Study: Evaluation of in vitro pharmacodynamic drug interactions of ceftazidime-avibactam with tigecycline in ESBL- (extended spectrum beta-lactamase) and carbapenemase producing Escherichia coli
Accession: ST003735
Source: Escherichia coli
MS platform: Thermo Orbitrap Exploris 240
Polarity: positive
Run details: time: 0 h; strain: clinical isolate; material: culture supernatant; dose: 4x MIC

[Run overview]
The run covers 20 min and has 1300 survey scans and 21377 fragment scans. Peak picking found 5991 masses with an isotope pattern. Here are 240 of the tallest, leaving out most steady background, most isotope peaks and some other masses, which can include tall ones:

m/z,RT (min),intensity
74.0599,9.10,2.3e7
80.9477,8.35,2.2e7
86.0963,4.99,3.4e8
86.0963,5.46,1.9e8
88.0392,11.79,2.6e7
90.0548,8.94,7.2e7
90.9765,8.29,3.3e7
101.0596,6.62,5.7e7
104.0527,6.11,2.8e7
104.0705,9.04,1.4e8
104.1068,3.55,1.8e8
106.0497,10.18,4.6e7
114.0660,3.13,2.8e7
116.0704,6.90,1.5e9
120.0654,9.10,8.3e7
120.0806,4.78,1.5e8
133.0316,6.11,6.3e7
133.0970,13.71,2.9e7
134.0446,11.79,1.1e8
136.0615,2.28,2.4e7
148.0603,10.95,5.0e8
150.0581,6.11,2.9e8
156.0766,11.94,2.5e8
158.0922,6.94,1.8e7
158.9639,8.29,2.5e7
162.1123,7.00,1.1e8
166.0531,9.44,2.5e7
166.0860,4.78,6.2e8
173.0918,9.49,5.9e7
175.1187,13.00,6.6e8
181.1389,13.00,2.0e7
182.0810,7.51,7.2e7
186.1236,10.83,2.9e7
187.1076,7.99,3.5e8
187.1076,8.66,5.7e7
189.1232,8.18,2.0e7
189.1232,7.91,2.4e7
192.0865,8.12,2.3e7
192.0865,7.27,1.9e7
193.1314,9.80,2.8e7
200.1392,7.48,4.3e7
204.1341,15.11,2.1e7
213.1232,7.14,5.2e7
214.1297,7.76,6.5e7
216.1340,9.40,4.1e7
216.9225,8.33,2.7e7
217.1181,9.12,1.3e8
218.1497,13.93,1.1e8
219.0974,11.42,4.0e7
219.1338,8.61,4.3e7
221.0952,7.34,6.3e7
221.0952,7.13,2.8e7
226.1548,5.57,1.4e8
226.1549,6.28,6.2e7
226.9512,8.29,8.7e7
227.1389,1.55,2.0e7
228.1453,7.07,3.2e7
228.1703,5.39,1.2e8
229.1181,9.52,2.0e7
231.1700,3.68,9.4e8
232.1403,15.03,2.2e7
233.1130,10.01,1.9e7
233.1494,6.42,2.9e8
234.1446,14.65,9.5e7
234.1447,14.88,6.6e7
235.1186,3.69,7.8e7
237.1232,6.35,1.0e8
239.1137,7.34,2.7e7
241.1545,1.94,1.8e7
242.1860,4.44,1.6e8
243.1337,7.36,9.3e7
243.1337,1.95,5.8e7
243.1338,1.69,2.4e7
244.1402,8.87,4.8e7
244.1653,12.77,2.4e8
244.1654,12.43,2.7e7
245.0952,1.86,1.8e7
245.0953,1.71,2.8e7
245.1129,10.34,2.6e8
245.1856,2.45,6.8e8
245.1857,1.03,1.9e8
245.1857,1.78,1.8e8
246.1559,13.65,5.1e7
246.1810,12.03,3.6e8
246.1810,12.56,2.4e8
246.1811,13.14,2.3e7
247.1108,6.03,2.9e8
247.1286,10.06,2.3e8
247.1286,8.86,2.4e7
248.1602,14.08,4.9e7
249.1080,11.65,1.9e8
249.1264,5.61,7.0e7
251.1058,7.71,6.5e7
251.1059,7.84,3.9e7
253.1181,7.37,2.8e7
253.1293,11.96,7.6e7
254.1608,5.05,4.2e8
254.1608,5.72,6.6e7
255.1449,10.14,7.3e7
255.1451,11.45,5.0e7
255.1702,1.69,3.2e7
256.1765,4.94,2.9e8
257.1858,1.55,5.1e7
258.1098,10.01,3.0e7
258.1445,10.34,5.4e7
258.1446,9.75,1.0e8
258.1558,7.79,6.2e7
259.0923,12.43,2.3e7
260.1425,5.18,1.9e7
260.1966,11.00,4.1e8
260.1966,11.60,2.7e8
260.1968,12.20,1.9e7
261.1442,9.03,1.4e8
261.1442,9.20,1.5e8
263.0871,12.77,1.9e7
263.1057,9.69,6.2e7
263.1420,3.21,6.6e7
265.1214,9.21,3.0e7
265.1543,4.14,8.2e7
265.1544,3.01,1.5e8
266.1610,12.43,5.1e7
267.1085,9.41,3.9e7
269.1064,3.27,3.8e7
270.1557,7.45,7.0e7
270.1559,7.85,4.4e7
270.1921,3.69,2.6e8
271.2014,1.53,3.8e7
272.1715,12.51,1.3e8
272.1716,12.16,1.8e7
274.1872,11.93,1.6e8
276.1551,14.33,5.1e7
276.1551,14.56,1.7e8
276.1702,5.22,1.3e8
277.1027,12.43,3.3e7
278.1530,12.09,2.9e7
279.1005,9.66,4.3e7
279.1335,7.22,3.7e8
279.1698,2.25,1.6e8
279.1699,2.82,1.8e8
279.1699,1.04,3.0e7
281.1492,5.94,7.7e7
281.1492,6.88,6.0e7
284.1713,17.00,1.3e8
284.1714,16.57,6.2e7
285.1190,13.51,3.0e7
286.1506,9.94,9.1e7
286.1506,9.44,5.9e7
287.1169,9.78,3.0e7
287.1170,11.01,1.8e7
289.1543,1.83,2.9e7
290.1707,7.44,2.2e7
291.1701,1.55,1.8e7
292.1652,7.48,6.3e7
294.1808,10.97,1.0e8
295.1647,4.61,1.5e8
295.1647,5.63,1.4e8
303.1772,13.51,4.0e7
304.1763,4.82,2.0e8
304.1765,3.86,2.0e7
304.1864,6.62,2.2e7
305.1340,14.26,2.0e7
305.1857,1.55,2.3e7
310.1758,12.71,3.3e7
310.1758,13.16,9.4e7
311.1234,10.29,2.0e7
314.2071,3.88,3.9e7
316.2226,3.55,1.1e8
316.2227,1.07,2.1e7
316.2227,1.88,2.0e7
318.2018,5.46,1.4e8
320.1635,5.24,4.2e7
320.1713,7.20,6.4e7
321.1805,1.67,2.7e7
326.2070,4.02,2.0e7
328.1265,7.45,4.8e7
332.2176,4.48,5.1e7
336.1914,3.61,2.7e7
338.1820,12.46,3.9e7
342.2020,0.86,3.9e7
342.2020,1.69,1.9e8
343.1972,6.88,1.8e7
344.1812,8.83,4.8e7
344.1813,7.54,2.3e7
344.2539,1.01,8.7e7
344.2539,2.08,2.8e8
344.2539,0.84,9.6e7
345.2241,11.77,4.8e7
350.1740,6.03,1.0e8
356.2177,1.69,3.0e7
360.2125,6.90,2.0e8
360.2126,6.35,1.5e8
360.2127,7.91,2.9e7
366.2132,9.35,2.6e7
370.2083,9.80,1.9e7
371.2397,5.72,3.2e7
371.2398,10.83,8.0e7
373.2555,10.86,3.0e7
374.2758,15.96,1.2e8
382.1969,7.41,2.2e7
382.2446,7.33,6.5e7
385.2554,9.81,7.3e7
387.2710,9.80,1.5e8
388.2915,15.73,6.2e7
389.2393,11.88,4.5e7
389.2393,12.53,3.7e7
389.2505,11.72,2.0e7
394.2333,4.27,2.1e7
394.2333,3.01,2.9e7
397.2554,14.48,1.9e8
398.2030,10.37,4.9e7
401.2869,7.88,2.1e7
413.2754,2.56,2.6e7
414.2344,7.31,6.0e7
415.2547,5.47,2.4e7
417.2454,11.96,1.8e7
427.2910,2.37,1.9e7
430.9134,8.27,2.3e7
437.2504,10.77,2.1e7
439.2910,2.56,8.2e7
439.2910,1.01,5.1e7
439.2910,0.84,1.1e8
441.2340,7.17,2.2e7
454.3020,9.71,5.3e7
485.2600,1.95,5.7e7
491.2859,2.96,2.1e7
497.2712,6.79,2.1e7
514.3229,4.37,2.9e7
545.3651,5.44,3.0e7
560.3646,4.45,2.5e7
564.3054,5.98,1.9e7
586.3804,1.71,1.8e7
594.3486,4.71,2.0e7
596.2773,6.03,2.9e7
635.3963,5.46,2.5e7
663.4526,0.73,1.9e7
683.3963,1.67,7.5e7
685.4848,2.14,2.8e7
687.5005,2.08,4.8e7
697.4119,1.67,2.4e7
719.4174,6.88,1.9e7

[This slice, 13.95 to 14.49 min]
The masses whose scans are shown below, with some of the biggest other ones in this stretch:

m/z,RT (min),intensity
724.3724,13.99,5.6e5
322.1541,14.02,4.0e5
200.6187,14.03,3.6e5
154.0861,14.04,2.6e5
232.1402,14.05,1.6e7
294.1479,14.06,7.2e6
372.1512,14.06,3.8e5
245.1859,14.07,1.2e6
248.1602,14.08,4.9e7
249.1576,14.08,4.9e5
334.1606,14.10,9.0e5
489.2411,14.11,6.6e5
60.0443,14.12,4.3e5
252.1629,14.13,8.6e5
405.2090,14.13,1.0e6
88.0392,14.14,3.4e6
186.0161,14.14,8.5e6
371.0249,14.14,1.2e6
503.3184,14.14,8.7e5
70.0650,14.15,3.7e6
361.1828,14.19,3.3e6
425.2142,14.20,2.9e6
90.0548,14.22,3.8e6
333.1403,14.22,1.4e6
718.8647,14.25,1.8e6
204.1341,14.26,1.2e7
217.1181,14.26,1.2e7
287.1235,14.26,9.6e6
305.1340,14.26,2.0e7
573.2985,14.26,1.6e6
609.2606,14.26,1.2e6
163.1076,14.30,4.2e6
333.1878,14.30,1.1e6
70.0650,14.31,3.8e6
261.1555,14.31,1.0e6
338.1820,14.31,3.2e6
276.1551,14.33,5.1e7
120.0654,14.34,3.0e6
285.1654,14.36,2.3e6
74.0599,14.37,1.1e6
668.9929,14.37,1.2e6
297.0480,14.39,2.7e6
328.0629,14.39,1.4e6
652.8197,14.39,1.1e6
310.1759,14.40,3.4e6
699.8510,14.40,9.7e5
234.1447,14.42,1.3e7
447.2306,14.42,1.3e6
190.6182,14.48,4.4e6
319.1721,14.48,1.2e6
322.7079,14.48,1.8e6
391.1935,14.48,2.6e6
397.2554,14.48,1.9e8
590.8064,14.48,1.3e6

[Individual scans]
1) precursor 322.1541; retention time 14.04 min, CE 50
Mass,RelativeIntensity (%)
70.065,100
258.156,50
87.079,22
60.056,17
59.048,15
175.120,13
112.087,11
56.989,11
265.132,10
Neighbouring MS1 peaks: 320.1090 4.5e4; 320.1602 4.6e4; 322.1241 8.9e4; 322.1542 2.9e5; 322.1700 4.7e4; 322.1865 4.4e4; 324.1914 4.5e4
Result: Fragment formulas: 258.156 C10H20N5O3+, 70.065 C4H8N+. Likely formula C11H23N5O4S ([M+H]+, ion C11H24N5O4S+). Confidence 0.88. Class: Carboxylic acids and derivatives.

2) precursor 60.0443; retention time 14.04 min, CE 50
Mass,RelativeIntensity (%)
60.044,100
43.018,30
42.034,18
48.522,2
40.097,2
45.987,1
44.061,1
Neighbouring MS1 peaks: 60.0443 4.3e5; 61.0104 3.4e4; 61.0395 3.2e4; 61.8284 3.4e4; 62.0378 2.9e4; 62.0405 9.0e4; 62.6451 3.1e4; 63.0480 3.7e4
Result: Losses from the precursor: NH3 to 43.018, H2O to 42.034. Composition C2H6NO+; not identified further. Possibly formed in the source. Confidence 1.00.

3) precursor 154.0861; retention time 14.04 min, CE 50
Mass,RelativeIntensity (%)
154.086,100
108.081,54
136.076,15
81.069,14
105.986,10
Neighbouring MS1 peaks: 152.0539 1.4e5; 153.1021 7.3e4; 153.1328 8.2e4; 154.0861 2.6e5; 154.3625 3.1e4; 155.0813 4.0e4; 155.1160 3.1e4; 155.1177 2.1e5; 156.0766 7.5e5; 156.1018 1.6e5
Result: Losses from the precursor: H2O to 136.076, CH2O2 to 108.081. Likely formula C8H11NO2 ([M+H]+, ion C8H12NO2+). Confidence 0.87.
Ranked candidates for C8H11NO2 [M+H]+:
4-cyanocyclohexane-1-carboxylic acid, N#CC1CCC(C(=O)O)CC1, p=15%
2-cyanocyclohexane-1-carboxylic acid, N#CC1CCCCC1C(=O)O, p=3%
something else, p=82%

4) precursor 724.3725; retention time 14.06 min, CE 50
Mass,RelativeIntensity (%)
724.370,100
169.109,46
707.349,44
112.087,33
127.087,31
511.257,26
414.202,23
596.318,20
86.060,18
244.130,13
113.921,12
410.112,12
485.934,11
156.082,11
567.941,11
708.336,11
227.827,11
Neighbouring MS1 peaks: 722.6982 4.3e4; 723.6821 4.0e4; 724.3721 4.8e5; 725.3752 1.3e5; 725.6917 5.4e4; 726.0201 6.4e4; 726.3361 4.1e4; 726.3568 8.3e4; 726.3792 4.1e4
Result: By mass alone: 169.109 C7H13N4O+, 127.087 C6H11N2O+, 112.087 C5H10N3+, 86.060 C4H8NO+. No confident formula. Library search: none.

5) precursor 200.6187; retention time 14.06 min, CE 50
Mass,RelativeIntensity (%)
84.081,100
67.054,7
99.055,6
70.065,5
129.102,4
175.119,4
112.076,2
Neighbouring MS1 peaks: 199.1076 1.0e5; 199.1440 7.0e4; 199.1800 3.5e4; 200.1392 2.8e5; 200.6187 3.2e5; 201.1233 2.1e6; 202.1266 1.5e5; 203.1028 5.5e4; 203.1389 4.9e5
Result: No confident formula. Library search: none.

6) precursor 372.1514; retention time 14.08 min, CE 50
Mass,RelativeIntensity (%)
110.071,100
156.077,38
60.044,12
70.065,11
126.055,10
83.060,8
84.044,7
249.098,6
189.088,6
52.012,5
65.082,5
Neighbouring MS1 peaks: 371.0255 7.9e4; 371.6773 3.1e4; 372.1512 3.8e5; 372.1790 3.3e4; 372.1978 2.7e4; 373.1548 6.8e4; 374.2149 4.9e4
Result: [M+H]+ of C14H21N5O7; a weak lead is NC(CO)C(=O)NC(CCC(=O)O)C(=O)NC(Cc1cnc[nH]1)C(=O)O or something close to it. Confidence 0.52.
Ranked candidates for C14H21N5O7 [M+H]+:
NC(CO)C(=O)NC(CCC(=O)O)C(=O)NC(Cc1cnc[nH]1)C(=O)O, p=25%
something else, p=75%

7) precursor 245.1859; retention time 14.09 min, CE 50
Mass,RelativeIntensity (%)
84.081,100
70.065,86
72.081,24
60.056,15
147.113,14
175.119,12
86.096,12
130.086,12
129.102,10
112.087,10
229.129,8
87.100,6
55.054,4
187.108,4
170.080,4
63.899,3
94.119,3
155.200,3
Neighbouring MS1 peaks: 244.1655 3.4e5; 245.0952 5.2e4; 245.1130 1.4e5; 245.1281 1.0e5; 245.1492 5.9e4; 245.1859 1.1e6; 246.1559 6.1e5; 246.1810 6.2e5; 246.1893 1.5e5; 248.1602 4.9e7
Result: [M+H]+ of C12H24N2O3; a weak lead is 6-amino-2-(hexanoylamino)hexanoic acid, CCCCCC(=O)NC(CCCCN)C(=O)O or something close to it. Confidence 0.57.
Ranked candidates for C12H24N2O3 [M+H]+:
6-amino-2-(hexanoylamino)hexanoic acid, CCCCCC(=O)NC(CCCCN)C(=O)O, p=7%
2-amino-6-(hexanoylamino)hexanoic acid, CCCCCC(=O)NCCCCC(N)C(=O)O, p=3%
something else, p=90%

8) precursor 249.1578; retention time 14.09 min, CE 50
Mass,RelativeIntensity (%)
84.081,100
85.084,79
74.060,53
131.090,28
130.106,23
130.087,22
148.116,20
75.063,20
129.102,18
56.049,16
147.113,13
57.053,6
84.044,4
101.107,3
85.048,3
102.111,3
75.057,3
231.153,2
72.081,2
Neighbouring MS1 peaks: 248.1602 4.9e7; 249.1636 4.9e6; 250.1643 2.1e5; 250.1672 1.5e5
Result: By mass alone: 130.087 C6H12NO2+, 129.102 C6H13N2O+, 84.081 C5H10N+, 74.060 C3H8NO+, 56.049 C3H6N+. Possible markers: 84.081 (lysine or pipecolate immonium). No confident formula. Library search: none. The spectrum may be mixed.

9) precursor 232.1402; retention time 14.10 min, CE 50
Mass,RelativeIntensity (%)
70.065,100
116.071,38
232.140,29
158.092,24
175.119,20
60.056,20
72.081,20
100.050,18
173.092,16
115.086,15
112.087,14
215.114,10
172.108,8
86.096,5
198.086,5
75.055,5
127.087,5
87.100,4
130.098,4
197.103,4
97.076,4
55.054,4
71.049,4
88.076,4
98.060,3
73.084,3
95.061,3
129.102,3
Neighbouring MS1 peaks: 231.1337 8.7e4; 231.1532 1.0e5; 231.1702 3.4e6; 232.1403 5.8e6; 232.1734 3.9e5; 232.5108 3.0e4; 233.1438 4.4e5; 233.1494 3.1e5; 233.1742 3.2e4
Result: Losses from the precursor: NH3 to 215.114. [M+H]+ of C8H17N5O3; a weak lead is Gly-Arg, N=C(N)NCCCC(NC(=O)CN)C(=O)O or something close to it. Confidence 0.66.

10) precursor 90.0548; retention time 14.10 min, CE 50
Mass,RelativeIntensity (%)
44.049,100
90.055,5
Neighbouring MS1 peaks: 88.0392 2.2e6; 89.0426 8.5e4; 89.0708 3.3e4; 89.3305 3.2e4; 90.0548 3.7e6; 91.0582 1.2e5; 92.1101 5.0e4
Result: Losses from the precursor: CH2O2 to 44.049. [M+H]+ of C3H7NO2; best candidate, uncertain: Alanine, CC(N)C(=O)O. Confidence 0.51.
Ranked candidates for C3H7NO2 [M+H]+:
Alanine, CC(N)C(=O)O, p=51%
Sarcosine, CNCC(=O)O, p=13%
something else, p=36%

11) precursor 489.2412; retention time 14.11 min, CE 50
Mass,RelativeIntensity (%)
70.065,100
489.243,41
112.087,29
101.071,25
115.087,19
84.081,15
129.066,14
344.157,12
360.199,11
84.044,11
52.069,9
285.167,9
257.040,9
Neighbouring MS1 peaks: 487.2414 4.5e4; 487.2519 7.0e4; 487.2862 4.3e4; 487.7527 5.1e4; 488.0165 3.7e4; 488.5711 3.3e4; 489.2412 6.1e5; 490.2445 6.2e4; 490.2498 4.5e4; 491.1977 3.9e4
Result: Losses from the precursor: C5H7NO3 to 360.199. Assigned ions: 112.087 C5H10N3+, 70.065 C4H8N+. Likely formula C18H32N8O8 ([M+H]+, ion C18H33N8O8+). Confidence 0.74.

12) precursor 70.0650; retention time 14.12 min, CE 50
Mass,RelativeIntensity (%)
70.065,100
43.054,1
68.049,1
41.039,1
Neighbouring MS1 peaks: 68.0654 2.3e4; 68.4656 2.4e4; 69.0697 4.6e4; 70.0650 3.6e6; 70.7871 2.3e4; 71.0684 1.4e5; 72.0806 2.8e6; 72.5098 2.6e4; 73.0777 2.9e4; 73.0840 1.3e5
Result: Losses from the precursor: HCN to 43.054. Composition C4H8N+; not identified further. Confidence 0.99.

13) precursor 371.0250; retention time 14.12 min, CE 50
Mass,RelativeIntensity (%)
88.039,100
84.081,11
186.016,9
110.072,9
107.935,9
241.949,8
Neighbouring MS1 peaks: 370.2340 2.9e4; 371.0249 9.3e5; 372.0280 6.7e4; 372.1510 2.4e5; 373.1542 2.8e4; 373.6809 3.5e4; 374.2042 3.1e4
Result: Likely O-phosphoserine, NC(COP(=O)(O)O)C(=O)O (C3H8NO6P, [2M+H]+). Another ion of the same compound would help confirm this. Confidence 0.79.

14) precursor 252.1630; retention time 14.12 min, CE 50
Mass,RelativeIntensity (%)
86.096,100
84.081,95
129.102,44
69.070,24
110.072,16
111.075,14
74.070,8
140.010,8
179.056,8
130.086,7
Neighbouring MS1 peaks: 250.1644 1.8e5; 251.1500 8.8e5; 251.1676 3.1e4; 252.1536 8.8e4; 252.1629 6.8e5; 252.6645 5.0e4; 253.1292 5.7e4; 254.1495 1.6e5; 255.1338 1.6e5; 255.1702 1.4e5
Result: By mass alone: 86.096 C5H12N+. Possible markers: 86.096 (leucine or isoleucine immonium). No confident formula. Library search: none.

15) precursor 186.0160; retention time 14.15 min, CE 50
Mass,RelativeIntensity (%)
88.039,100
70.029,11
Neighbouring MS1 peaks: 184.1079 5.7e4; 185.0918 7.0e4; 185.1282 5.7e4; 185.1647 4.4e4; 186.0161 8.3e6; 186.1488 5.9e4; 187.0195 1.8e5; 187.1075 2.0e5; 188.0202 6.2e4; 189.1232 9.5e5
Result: Appears at about the same time as scan 13, and the two masses fit one molecule, C3H8NO6P, as [2M+H]+ there and [M+H]+ here. Losses from the precursor: H3PO4 to 88.039. Assigned product ions: 88.039 C3H6NO2+, 70.029 C3H4NO+. Likely O-phosphoserine, NC(COP(=O)(O)O)C(=O)O (C3H8NO6P, [M+H]+). Confidence 0.89.
Ranked candidates for C3H8NO6P [M+H]+:
O-phosphoserine, NC(COP(=O)(O)O)C(=O)O, p=89%
something else, p=11%

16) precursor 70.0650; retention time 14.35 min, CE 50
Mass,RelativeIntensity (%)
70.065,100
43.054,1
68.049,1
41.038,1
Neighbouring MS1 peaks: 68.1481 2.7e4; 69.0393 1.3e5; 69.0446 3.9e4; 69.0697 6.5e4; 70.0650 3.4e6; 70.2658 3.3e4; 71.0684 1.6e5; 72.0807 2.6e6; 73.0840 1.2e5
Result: Losses from the precursor: HCN to 43.054. Assigned ions: 43.054 C3H7+, 41.038 C3H5+. Composition C4H8N+; not identified further. Possibly formed in the source. Confidence 0.99.

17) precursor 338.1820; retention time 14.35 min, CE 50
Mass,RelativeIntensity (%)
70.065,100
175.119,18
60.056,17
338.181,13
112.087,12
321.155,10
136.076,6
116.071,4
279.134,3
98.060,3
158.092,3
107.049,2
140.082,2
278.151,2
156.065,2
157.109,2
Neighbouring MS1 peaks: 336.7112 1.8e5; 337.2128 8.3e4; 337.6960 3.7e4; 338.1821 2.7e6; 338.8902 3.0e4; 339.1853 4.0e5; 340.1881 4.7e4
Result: [M+H]+ of C15H23N5O4; a weak lead is Arginyltyrosine, N=C(N)NCCCC(N)C(=O)NC(Cc1ccc(O)cc1)C(=O)O or something close to it. Confidence 0.51. Class: Carboxylic acids and derivatives.
Ranked candidates for C15H23N5O4 [M+H]+:
Arginyltyrosine, N=C(N)NCCCC(N)C(=O)NC(Cc1ccc(O)cc1)C(=O)O, p=13%
Kyotorphin, N=C(N)NCCCC(NC(=O)C(N)Cc1ccc(O)cc1)C(=O)O, p=10%
something else, p=77%

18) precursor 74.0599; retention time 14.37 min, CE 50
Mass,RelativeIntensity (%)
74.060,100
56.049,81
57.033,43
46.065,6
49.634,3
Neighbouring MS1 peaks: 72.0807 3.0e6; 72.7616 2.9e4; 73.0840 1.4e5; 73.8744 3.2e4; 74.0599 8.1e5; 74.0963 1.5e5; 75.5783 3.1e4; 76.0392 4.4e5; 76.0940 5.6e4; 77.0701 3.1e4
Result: Losses from the precursor: NH3 to 57.033, H2O to 56.049. Peaks explained: 57.033 C3H5O+, 56.049 C3H6N+, 46.065 C2H8N+. Composition C3H8NO+; not identified further. Possibly formed in the source. Confidence 1.00.

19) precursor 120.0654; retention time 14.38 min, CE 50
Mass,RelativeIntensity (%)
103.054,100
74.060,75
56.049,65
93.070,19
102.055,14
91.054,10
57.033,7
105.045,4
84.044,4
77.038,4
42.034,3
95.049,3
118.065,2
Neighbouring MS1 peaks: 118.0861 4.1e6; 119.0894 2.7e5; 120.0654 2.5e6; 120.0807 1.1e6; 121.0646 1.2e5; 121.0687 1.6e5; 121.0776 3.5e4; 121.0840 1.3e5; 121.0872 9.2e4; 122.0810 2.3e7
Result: Losses from the precursor: H2O to 102.055, CH2O2 to 74.060, CH2O2 + H2O to 56.049. Fragment formulas: 102.055 C4H8NO2+, 74.060 C3H8NO+, 57.033 C3H5O+, 56.049 C3H6N+. Composition C4H10NO3+; not identified further. Confidence 1.00.

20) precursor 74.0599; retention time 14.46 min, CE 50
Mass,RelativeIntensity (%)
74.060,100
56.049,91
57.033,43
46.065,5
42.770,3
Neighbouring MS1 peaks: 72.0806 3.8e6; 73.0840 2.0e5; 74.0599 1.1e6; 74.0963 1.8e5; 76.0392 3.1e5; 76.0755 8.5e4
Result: Losses from the precursor: NH3 to 57.033, H2O to 56.049. Assigned ions: 57.033 C3H5O+, 56.049 C3H6N+, 46.065 C2H8N+. Composition C3H8NO+; not identified further. Possibly formed in the source. Confidence 1.00.

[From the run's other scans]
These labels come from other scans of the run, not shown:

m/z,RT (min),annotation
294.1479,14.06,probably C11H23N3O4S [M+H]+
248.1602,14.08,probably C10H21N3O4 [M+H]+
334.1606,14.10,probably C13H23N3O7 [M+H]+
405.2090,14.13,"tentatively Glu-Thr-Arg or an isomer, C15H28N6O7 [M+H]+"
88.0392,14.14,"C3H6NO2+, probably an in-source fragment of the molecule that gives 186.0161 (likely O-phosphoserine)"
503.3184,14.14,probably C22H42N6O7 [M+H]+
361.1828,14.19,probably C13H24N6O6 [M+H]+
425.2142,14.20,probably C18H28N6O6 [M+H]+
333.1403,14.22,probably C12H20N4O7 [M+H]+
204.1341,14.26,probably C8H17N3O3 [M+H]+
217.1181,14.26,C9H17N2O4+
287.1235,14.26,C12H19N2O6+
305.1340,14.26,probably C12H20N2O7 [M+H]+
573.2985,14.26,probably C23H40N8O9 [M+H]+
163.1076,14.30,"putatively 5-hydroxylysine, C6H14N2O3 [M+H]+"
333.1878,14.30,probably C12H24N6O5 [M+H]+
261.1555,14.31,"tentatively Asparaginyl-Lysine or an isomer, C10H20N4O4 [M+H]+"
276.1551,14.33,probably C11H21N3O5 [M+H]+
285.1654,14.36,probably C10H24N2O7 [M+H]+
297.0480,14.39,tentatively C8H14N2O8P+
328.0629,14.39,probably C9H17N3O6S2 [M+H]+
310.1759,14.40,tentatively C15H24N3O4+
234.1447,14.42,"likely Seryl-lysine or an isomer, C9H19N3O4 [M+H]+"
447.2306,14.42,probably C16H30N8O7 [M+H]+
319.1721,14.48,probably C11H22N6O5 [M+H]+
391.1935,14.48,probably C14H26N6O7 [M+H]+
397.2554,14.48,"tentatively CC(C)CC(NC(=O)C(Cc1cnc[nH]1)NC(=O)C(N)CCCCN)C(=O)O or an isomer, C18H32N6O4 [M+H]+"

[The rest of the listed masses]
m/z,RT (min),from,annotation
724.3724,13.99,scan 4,unknown
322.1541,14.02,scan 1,probably C11H23N5O4S [M+H]+
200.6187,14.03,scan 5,unknown
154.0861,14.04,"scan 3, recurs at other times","probably C8H11NO2 [M+H]+ (perhaps background, or a peak's tail)"
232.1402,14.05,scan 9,"tentatively Gly-Arg or an isomer, C8H17N5O3 [M+H]+"
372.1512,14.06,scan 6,"tentatively NC(CO)C(=O)NC(CCC(=O)O)C(=O)NC(Cc1cnc[nH]1)C(=O)O or an isomer, C14H21N5O7 [M+H]+"
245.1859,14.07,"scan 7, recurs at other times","tentatively 6-amino-2-(hexanoylamino)hexanoic acid or an isomer, C12H24N2O3 [M+H]+ (perhaps background, or a peak's tail)"
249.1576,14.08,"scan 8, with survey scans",probably an isotope peak of 248.1602
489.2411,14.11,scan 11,probably C18H32N8O8 [M+H]+
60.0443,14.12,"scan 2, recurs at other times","C2H6NO+ (perhaps background, or a peak's tail)"
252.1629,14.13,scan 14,unknown
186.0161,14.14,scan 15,"likely O-phosphoserine, C3H8NO6P [M+H]+"
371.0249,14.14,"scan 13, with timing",probably [2M+H]+ of the molecule that gives 186.0161 (likely O-phosphoserine)
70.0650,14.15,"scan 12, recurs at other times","C4H8N+ (perhaps background, or a peak's tail)"
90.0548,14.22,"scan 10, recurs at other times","tentatively Alanine, C3H7NO2 [M+H]+ (perhaps background, or a peak's tail)"
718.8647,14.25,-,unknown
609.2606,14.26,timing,probably [2M+H]+ of the molecule that gives 305.1340 (C12H20N2O7)
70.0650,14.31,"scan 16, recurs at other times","C4H8N+ (perhaps background, or a peak's tail)"
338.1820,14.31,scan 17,"tentatively Arginyltyrosine or an isomer, C15H23N5O4 [M+H]+"
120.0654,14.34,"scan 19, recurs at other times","C4H10NO3+ (perhaps background, or a peak's tail)"
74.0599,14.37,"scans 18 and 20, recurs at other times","C3H8NO+ (perhaps background, or a peak's tail)"
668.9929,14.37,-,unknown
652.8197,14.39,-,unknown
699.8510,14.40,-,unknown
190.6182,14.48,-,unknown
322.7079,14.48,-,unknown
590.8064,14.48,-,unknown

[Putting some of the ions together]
- At 14.14 min, 3 masses probably come from one molecule, likely O-phosphoserine (C3H8NO6P): 186.0161 [M+H]+, 371.0249 [2M+H]+ and 88.0392 fragment.
- At 14.26 min, 2 masses probably come from one molecule, C12H20N2O7: 305.1340 [M+H]+ and 609.2606 [2M+H]+.